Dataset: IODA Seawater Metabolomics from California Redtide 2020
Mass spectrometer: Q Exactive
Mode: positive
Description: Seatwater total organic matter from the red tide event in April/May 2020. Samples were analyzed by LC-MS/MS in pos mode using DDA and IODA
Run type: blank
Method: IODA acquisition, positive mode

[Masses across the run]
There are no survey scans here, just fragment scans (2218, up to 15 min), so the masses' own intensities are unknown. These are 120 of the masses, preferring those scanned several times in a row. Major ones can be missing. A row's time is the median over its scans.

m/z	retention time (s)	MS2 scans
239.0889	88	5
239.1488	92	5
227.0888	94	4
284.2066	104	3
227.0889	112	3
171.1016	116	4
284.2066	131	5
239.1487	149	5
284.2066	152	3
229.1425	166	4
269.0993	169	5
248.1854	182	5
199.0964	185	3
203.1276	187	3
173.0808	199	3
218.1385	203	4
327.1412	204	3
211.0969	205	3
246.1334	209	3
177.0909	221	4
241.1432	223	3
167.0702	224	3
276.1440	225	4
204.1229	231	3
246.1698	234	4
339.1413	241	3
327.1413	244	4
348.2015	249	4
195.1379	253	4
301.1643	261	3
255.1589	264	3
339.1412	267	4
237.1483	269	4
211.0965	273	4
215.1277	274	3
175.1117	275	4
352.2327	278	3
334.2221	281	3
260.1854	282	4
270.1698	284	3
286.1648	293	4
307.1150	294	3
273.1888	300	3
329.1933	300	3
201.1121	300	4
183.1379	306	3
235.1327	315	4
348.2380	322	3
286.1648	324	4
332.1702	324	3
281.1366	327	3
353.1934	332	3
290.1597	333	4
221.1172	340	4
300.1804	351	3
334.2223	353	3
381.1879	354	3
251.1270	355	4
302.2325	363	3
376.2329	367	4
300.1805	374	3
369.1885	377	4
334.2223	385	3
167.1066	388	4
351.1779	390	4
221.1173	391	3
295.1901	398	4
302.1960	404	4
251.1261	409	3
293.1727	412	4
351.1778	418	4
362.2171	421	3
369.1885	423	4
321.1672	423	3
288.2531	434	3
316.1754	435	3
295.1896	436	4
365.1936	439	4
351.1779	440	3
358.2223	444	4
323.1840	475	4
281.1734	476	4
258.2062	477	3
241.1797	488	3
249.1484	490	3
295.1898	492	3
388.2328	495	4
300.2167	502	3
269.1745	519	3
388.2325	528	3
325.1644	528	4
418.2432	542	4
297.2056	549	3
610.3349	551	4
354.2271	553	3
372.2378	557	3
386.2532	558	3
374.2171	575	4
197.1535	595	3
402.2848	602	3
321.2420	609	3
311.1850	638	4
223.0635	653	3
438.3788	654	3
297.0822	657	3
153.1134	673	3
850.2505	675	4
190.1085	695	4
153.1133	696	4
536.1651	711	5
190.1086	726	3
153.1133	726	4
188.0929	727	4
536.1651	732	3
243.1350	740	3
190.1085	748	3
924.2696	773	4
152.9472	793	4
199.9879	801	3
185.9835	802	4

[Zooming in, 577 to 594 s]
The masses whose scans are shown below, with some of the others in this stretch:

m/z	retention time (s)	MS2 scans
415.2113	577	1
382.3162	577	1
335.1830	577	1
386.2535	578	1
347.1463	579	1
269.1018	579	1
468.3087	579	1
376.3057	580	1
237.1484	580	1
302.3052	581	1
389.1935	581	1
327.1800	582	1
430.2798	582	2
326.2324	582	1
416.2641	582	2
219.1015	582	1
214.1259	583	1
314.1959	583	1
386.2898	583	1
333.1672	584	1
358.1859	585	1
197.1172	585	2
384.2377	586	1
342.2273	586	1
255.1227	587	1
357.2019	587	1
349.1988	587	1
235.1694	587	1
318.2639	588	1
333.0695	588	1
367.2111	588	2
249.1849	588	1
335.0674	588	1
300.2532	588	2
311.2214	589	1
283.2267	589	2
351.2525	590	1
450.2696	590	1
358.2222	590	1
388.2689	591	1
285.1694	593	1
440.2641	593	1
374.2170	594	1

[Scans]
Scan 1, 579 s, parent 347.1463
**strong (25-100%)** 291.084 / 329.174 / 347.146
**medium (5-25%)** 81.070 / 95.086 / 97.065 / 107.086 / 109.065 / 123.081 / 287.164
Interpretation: C17H24NaO6+; most likely C17H24O6 as [M+Na]+. No structure assigned.
Peak assignments:
- 81.070: C6H9+
- 95.086: C7H11+
- 97.065: C6H9O+
- 107.086: C8H11+
- 109.065: C7H9O+
- 291.084: C13H16NaO6+ (C4H8 lost)
- 347.146: C17H24NaO6+ precursor

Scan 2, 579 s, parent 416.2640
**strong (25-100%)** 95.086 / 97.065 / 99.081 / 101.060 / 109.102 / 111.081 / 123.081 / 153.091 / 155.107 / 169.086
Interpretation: C21H38NO7+; most likely C21H34O7 as [M+NH4]+. No structure assigned.
Peak assignments:
- 95.086: C7H11+
- 97.065: C6H9O+
- 99.081: C6H11O+
- 101.060: C5H9O2+
- 109.102: C8H13+
- 111.081: C7H11O+
- 153.091: C9H13O2+
- 155.107: C9H15O2+
- 169.086: C9H13O3+

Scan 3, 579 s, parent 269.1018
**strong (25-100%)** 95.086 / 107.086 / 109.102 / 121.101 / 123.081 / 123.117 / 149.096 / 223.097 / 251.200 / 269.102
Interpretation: C13H17O6+; most likely C13H16O6 as [M+H]+. No structure assigned.
Peak assignments:
- 95.086: C7H11+
- 107.086: C8H11+
- 109.102: C8H13+
- 123.117: C9H15+
- 149.096: C10H13O+
- 223.097: C12H15O4+ (CH2O2 lost)
- 269.102: C13H17O6+ precursor

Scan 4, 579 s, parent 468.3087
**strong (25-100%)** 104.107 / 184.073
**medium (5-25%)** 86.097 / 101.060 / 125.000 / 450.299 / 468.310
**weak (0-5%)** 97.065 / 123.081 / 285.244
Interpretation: [M+H]+ of LPC 14:0, C22H46NO7P (rule-based lipid annotation). Branching and the place of the chain on the backbone are not determined.
Peak assignments:
- 86.097: C5H12N+
- 101.060: C5H9O2+
- 104.107: C5H14NO+
- 125.000: C2H6O4P+
- 184.073: C5H15NO4P+
- 450.299: C22H45NO6P+ (H2O lost)
- 468.310: C22H47NO7P+ precursor

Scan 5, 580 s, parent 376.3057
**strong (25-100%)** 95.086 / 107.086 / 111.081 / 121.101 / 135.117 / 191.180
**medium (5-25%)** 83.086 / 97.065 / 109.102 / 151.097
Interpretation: C20H42NO5+; most likely C20H38O5 as [M+NH4]+. No structure assigned.
Peak assignments:
- 83.086: C6H11+
- 95.086: C7H11+
- 97.065: C6H9O+
- 107.086: C8H11+
- 109.102: C8H13+
- 111.081: C7H11O+
- 135.117: C10H15+
- 151.097: C6H15O4+
- 191.180: C14H23+

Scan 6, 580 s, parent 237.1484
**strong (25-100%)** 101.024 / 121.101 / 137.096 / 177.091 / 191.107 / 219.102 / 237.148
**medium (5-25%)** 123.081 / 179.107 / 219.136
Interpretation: Ion formula C14H21O3+; adduct and structure open.
Peak assignments:
- 101.024: C4H5O3+
- 177.091: C11H13O2+ (C3H8O lost)
- 179.107: C11H15O2+ (C3H6O lost)
- 191.107: C12H15O2+ (C2H6O lost)
- 237.148: C14H21O3+ precursor

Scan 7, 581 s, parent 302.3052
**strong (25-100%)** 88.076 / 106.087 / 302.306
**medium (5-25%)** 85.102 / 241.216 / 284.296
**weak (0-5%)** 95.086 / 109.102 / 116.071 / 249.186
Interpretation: Ion formula C18H40NO2+; adduct and structure open.
Peak assignments:
- 85.102: C6H13+
- 95.086: C7H11+
- 109.102: C8H13+
- 284.296: C18H38NO+ (H2O lost)
- 302.306: C18H40NO2+ precursor

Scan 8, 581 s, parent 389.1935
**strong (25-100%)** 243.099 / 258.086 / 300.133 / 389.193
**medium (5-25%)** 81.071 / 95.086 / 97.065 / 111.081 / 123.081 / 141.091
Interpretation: Best ion formula, uncertain: C20H30NaO6+.
Peak assignments:
- 81.071: C6H9+
- 95.086: C7H11+
- 97.065: C6H9O+
- 111.081: C7H11O+
- 141.091: C8H13O2+
- 243.099: C13H16NaO3+
- 258.086: C13H15NaO4+•
- 300.133: C16H21NaO4+•
- 389.193: C20H30NaO6+ precursor

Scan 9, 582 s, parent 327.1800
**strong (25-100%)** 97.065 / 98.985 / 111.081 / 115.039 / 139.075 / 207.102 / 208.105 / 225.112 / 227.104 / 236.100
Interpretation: C17H27O6+; most likely C17H26O6 as [M+H]+. No structure assigned.
Peak assignments:
- 97.065: C6H9O+
- 111.081: C7H11O+
- 115.039: C5H7O3+
- 207.102: C12H15O3+
- 225.112: C12H17O4+

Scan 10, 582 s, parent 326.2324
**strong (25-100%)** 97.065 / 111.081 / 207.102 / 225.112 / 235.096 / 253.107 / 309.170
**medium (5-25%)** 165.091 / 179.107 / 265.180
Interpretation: Best ion formula, uncertain: C18H32NO4+. Some main peaks are unassigned, so the spectrum may be mixed.

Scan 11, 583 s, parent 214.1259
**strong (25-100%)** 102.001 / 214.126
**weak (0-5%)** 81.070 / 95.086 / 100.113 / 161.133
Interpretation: Best structure, with high confidence: Octhilinone, CCCCCCCCn1sccc1=O (C11H19NOS, [M+H]+).
Structure candidates for C11H19NOS [M+H]+, most likely first:
- Octhilinone, CCCCCCCCn1sccc1=O: 0.94
- something else: 0.06
Peak assignments:
- 102.001: C3H4NOS+
- 214.126: C11H20NOS+ precursor

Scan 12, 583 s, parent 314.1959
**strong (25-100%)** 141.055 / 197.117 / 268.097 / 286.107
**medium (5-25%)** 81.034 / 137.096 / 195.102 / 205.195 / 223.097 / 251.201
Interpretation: C16H28NO5+; most likely C16H24O5 as [M+NH4]+. No structure assigned. Some main peaks are unassigned, so the spectrum may be mixed.

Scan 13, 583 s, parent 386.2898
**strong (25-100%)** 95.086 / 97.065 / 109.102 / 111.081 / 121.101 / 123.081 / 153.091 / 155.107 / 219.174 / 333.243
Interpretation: C21H40NO5+; most likely C21H36O5 as [M+NH4]+. No structure assigned.
Structure candidates for C21H36O5 [M+NH4]+, most likely first:
- CCC1OC(=O)C(C)C(O)C(C)C(O)C(C)CC(C)C(=O)C(C)=CC1C: 0.15
- something else: 0.85
Peak assignments:
- 95.086: C7H11+
- 97.065: C6H9O+
- 109.102: C8H13+
- 111.081: C7H11O+
- 153.091: C9H13O2+
- 155.107: C9H15O2+
- 333.243: C21H33O3+ (2 H2O + NH3 lost)

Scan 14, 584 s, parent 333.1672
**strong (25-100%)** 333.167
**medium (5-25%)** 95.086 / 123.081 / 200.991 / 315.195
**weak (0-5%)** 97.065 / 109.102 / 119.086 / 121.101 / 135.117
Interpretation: C17H26NaO5+; most likely C17H26O5 as [M+Na]+. No structure assigned.
Peak assignments:
- 95.086: C7H11+
- 97.065: C6H9O+
- 109.102: C8H13+
- 119.086: C9H11+
- 135.117: C10H15+
- 333.167: C17H26NaO5+ precursor

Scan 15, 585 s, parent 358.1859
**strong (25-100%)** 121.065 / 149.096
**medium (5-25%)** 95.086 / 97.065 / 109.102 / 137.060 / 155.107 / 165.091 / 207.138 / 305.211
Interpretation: Best ion formula, uncertain: C17H28NO7+.
Peak assignments:
- 95.086: C7H11+
- 97.065: C6H9O+
- 109.102: C8H13+
- 121.065: C8H9O+
- 137.060: C8H9O2+
- 149.096: C10H13O+
- 155.107: C9H15O2+
- 165.091: C10H13O2+
- 207.138: C13H19O2+

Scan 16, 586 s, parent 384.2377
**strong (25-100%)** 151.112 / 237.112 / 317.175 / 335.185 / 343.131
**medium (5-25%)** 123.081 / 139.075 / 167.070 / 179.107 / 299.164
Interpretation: C20H34NO6+; most likely C20H30O6 as [M+NH4]+. No structure assigned.
Peak assignments:
- 151.112: C10H15O+
- 167.070: C9H11O3+
- 179.107: C11H15O2+
- 237.112: C13H17O4+
- 299.164: C19H23O3+
- 317.175: C19H25O4+
- 335.185: C19H27O5+

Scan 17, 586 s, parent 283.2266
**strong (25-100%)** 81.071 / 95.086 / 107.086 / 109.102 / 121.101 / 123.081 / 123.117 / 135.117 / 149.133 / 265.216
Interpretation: Ion formula C17H31O3+; adduct and structure open.
Peak assignments:
- 81.071: C6H9+
- 95.086: C7H11+
- 107.086: C8H11+
- 109.102: C8H13+
- 123.117: C9H15+
- 135.117: C10H15+
- 149.133: C11H17+
- 265.216: C17H29O2+ (H2O lost)

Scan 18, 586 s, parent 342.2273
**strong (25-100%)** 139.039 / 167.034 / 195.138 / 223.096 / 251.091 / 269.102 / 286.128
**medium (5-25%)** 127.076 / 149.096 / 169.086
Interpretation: Best ion formula, uncertain: C18H32NO5+.
Peak assignments:
- 127.076: C7H11O2+
- 139.039: C7H7O3+
- 149.096: C10H13O+
- 167.034: C8H7O4+
- 169.086: C9H13O3+
- 195.138: C12H19O2+

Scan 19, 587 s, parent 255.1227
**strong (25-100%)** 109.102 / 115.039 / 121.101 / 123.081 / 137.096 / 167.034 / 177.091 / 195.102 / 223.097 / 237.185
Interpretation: Ion formula C13H19O5+; adduct and structure open.
Peak assignments:
- 109.102: C8H13+
- 115.039: C5H7O3+
- 167.034: C8H7O4+ (C5H12O lost)
- 177.091: C11H13O2+ (C2H6O3 lost)
- 195.102: C11H15O3+ (C2H4O2 lost)
- 223.097: C12H15O4+ (CH4O lost)

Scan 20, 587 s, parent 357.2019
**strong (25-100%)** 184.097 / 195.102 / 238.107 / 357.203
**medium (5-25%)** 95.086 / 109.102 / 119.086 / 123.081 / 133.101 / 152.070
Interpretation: Best ion formula, uncertain: C17H29N2O6+.
Peak assignments:
- 95.086: C7H11+
- 109.102: C8H13+
- 119.086: C9H11+
- 133.101: C10H13+
- 152.070: C8H10NO2+
- 184.097: C9H14NO3+
- 195.102: C11H15O3+
- 238.107: C12H16NO4+
- 357.203: C17H29N2O6+ precursor

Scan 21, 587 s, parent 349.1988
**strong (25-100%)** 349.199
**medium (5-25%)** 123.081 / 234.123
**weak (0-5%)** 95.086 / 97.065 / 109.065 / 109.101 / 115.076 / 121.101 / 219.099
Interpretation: C18H30NaO5+; most likely C18H30O5 as [M+Na]+. No structure assigned.
Peak assignments:
- 95.086: C7H11+
- 97.065: C6H9O+
- 109.065: C7H9O+
- 109.101: C8H13+
- 115.076: C6H11O2+
- 219.099: C11H16NaO3+
- 349.199: C18H30NaO5+ precursor

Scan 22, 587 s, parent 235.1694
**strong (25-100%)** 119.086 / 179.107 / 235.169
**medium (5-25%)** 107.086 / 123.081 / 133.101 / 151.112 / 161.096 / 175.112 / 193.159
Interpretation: Ion formula C15H23O2+; adduct and structure open.
Peak assignments:
- 107.086: C8H11+
- 119.086: C9H11+
- 133.101: C10H13+
- 151.112: C10H15O+ (C5H8O lost)
- 161.096: C11H13O+ (C4H10O lost)
- 175.112: C12H15O+ (C3H8O lost)
- 179.107: C11H15O2+ (C4H8 lost)
- 193.159: C13H21O+ (C2H2O lost)
- 235.169: C15H23O2+ precursor

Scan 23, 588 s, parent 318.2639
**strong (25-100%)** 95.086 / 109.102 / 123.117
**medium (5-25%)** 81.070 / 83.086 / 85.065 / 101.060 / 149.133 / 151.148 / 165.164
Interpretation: C17H36NO4+; most likely C17H32O4 as [M+NH4]+. No structure assigned.
Peak assignments:
- 81.070: C6H9+
- 83.086: C6H11+
- 85.065: C5H9O+
- 95.086: C7H11+
- 101.060: C5H9O2+
- 109.102: C8H13+
- 123.117: C9H15+
- 149.133: C11H17+
- 151.148: C11H19+
- 165.164: C12H21+

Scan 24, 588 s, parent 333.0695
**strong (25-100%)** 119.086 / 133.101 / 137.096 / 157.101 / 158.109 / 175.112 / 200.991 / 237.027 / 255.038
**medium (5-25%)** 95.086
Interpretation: By mass alone: 119.086 C9H11+, 95.086 C7H11+.

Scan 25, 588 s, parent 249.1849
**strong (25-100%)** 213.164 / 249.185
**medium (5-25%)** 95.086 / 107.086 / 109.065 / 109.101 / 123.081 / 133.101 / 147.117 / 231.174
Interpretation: Ion formula C16H25O2+; adduct and structure open.
Peak assignments:
- 95.086: C7H11+
- 107.086: C8H11+
- 109.065: C7H9O+
- 109.101: C8H13+
- 133.101: C10H13+
- 147.117: C11H15+
- 213.164: C16H21+ (2 H2O lost)
- 231.174: C16H23O+ (H2O lost)
- 249.185: C16H25O2+ precursor

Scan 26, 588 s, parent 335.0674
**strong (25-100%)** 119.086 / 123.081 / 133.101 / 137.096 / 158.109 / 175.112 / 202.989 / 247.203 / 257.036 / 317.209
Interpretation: By mass alone: 133.101 C10H13+, 119.086 C9H11+.

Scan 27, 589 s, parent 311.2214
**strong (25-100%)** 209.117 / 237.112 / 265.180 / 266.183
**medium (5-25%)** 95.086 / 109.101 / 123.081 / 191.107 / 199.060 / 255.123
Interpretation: Best ion formula, uncertain: C18H31O4+. Some main peaks are unassigned, so the spectrum may be mixed.

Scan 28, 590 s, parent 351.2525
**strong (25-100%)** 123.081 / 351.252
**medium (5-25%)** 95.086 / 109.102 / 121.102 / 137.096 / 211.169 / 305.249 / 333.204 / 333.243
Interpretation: Ion formula C21H35O4+; adduct and structure open.
Peak assignments:
- 95.086: C7H11+
- 109.102: C8H13+
- 305.249: C20H33O2+ (CH2O2 lost)
- 333.243: C21H33O3+ (H2O lost)
- 351.252: C21H35O4+ precursor

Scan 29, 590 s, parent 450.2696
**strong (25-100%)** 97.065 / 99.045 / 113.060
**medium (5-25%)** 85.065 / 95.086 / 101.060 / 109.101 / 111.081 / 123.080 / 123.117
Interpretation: C21H40NO9+; most likely C21H36O9 as [M+NH4]+. No structure assigned.
Peak assignments:
- 85.065: C5H9O+
- 95.086: C7H11+
- 97.065: C6H9O+
- 99.045: C5H7O2+
- 101.060: C5H9O2+
- 109.101: C8H13+
- 111.081: C7H11O+
- 113.060: C6H9O2+
- 123.117: C9H15+

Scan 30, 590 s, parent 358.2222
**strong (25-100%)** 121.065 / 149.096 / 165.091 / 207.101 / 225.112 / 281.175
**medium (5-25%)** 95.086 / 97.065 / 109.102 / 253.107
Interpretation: C18H32NO6+; most likely C18H28O6 as [M+NH4]+. No structure assigned.
Peak assignments:
- 95.086: C7H11+
- 97.065: C6H9O+
- 109.102: C8H13+
- 121.065: C8H9O+
- 149.096: C10H13O+
- 165.091: C10H13O2+
- 225.112: C12H17O4+
- 281.175: C16H25O4+ (C2H7NO2 lost)

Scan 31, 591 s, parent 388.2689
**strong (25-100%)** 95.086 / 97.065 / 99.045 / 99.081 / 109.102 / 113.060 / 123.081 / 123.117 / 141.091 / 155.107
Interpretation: C20H38NO6+; most likely C20H34O6 as [M+NH4]+. No structure assigned.
Peak assignments:
- 95.086: C7H11+
- 97.065: C6H9O+
- 99.045: C5H7O2+
- 99.081: C6H11O+
- 109.102: C8H13+
- 113.060: C6H9O2+
- 123.117: C9H15+
- 141.091: C8H13O2+
- 155.107: C9H15O2+

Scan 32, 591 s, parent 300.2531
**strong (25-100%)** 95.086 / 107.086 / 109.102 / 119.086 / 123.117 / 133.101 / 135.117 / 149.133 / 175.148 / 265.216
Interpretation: C17H34NO3+; most likely C17H30O3 as [M+NH4]+. No structure assigned.
Peak assignments:
- 95.086: C7H11+
- 107.086: C8H11+
- 109.102: C8H13+
- 119.086: C9H11+
- 123.117: C9H15+
- 133.101: C10H13+
- 135.117: C10H15+
- 149.133: C11H17+
- 265.216: C17H29O2+ (H2O + NH3 lost)

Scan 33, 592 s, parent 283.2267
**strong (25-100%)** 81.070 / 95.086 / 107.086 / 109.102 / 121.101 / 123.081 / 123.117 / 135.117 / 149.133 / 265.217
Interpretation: Comes out with scan 32, and together they fit one molecule, C17H30O3, as [M+NH4]+ there and [M+H]+ here. That would make the ion C17H31O3+.
Peak assignments:
- 81.070: C6H9+
- 95.086: C7H11+
- 107.086: C8H11+
- 109.102: C8H13+
- 123.117: C9H15+
- 135.117: C10H15+
- 149.133: C11H17+
- 265.217: C17H29O2+ (H2O lost)

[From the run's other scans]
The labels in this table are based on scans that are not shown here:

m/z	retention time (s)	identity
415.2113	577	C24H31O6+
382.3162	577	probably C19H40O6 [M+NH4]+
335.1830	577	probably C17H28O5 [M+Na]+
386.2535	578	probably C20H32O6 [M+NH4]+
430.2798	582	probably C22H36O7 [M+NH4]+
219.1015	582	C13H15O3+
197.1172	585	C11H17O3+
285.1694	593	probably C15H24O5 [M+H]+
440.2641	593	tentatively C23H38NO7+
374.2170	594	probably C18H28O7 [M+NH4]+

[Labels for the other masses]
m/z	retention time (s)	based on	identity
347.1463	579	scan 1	probably C17H24O6 [M+Na]+
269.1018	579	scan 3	probably C13H16O6 [M+H]+
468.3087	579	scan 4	LPC 14:0, C22H46NO7P [M+H]+
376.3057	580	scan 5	probably C20H38O5 [M+NH4]+
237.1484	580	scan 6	C14H21O3+
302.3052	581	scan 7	C18H40NO2+
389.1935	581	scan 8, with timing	probably [M+Na]+ of the molecule that gives 384.2377 (C20H30O6)
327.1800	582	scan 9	probably C17H26O6 [M+H]+
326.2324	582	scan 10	tentatively C18H32NO4+ (the spectrum may be mixed)
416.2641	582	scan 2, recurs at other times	probably C21H34O7 [M+NH4]+ (perhaps background, or a peak's tail)
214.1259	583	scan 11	Octhilinone, C11H19NOS [M+H]+, usually a lab contaminant
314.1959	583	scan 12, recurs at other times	probably C16H24O5 [M+NH4]+ (the spectrum may be mixed) (perhaps background, or a peak's tail)
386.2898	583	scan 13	probably C21H36O5 [M+NH4]+
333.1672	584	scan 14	probably C17H26O5 [M+Na]+
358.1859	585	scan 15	tentatively C17H28NO7+
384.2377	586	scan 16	probably C20H30O6 [M+NH4]+
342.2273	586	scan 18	tentatively C18H32NO5+
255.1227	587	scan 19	C13H19O5+
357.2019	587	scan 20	tentatively C17H29N2O6+
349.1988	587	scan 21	probably C18H30O5 [M+Na]+
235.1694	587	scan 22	C15H23O2+, in a PEG-type series, so probably a contaminant
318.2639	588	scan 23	probably C17H32O4 [M+NH4]+
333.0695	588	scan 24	unassigned
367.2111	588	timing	probably [M+H]+ of the molecule that gives 384.2377 (C20H30O6)
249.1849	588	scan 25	C16H25O2+
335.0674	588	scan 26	unassigned
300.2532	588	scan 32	probably C17H30O3 [M+NH4]+
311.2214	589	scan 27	tentatively C18H31O4+ (the spectrum may be mixed)
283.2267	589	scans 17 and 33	C17H31O3+
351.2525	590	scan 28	C21H35O4+
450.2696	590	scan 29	probably C21H36O9 [M+NH4]+
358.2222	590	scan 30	probably C18H28O6 [M+NH4]+
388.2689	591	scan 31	probably C20H34O6 [M+NH4]+

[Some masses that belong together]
- At 586 s, 3 masses probably come from one molecule, C20H30O6: 384.2377 [M+NH4]+, 367.2111 [M+H]+ and 389.1935 [M+Na]+.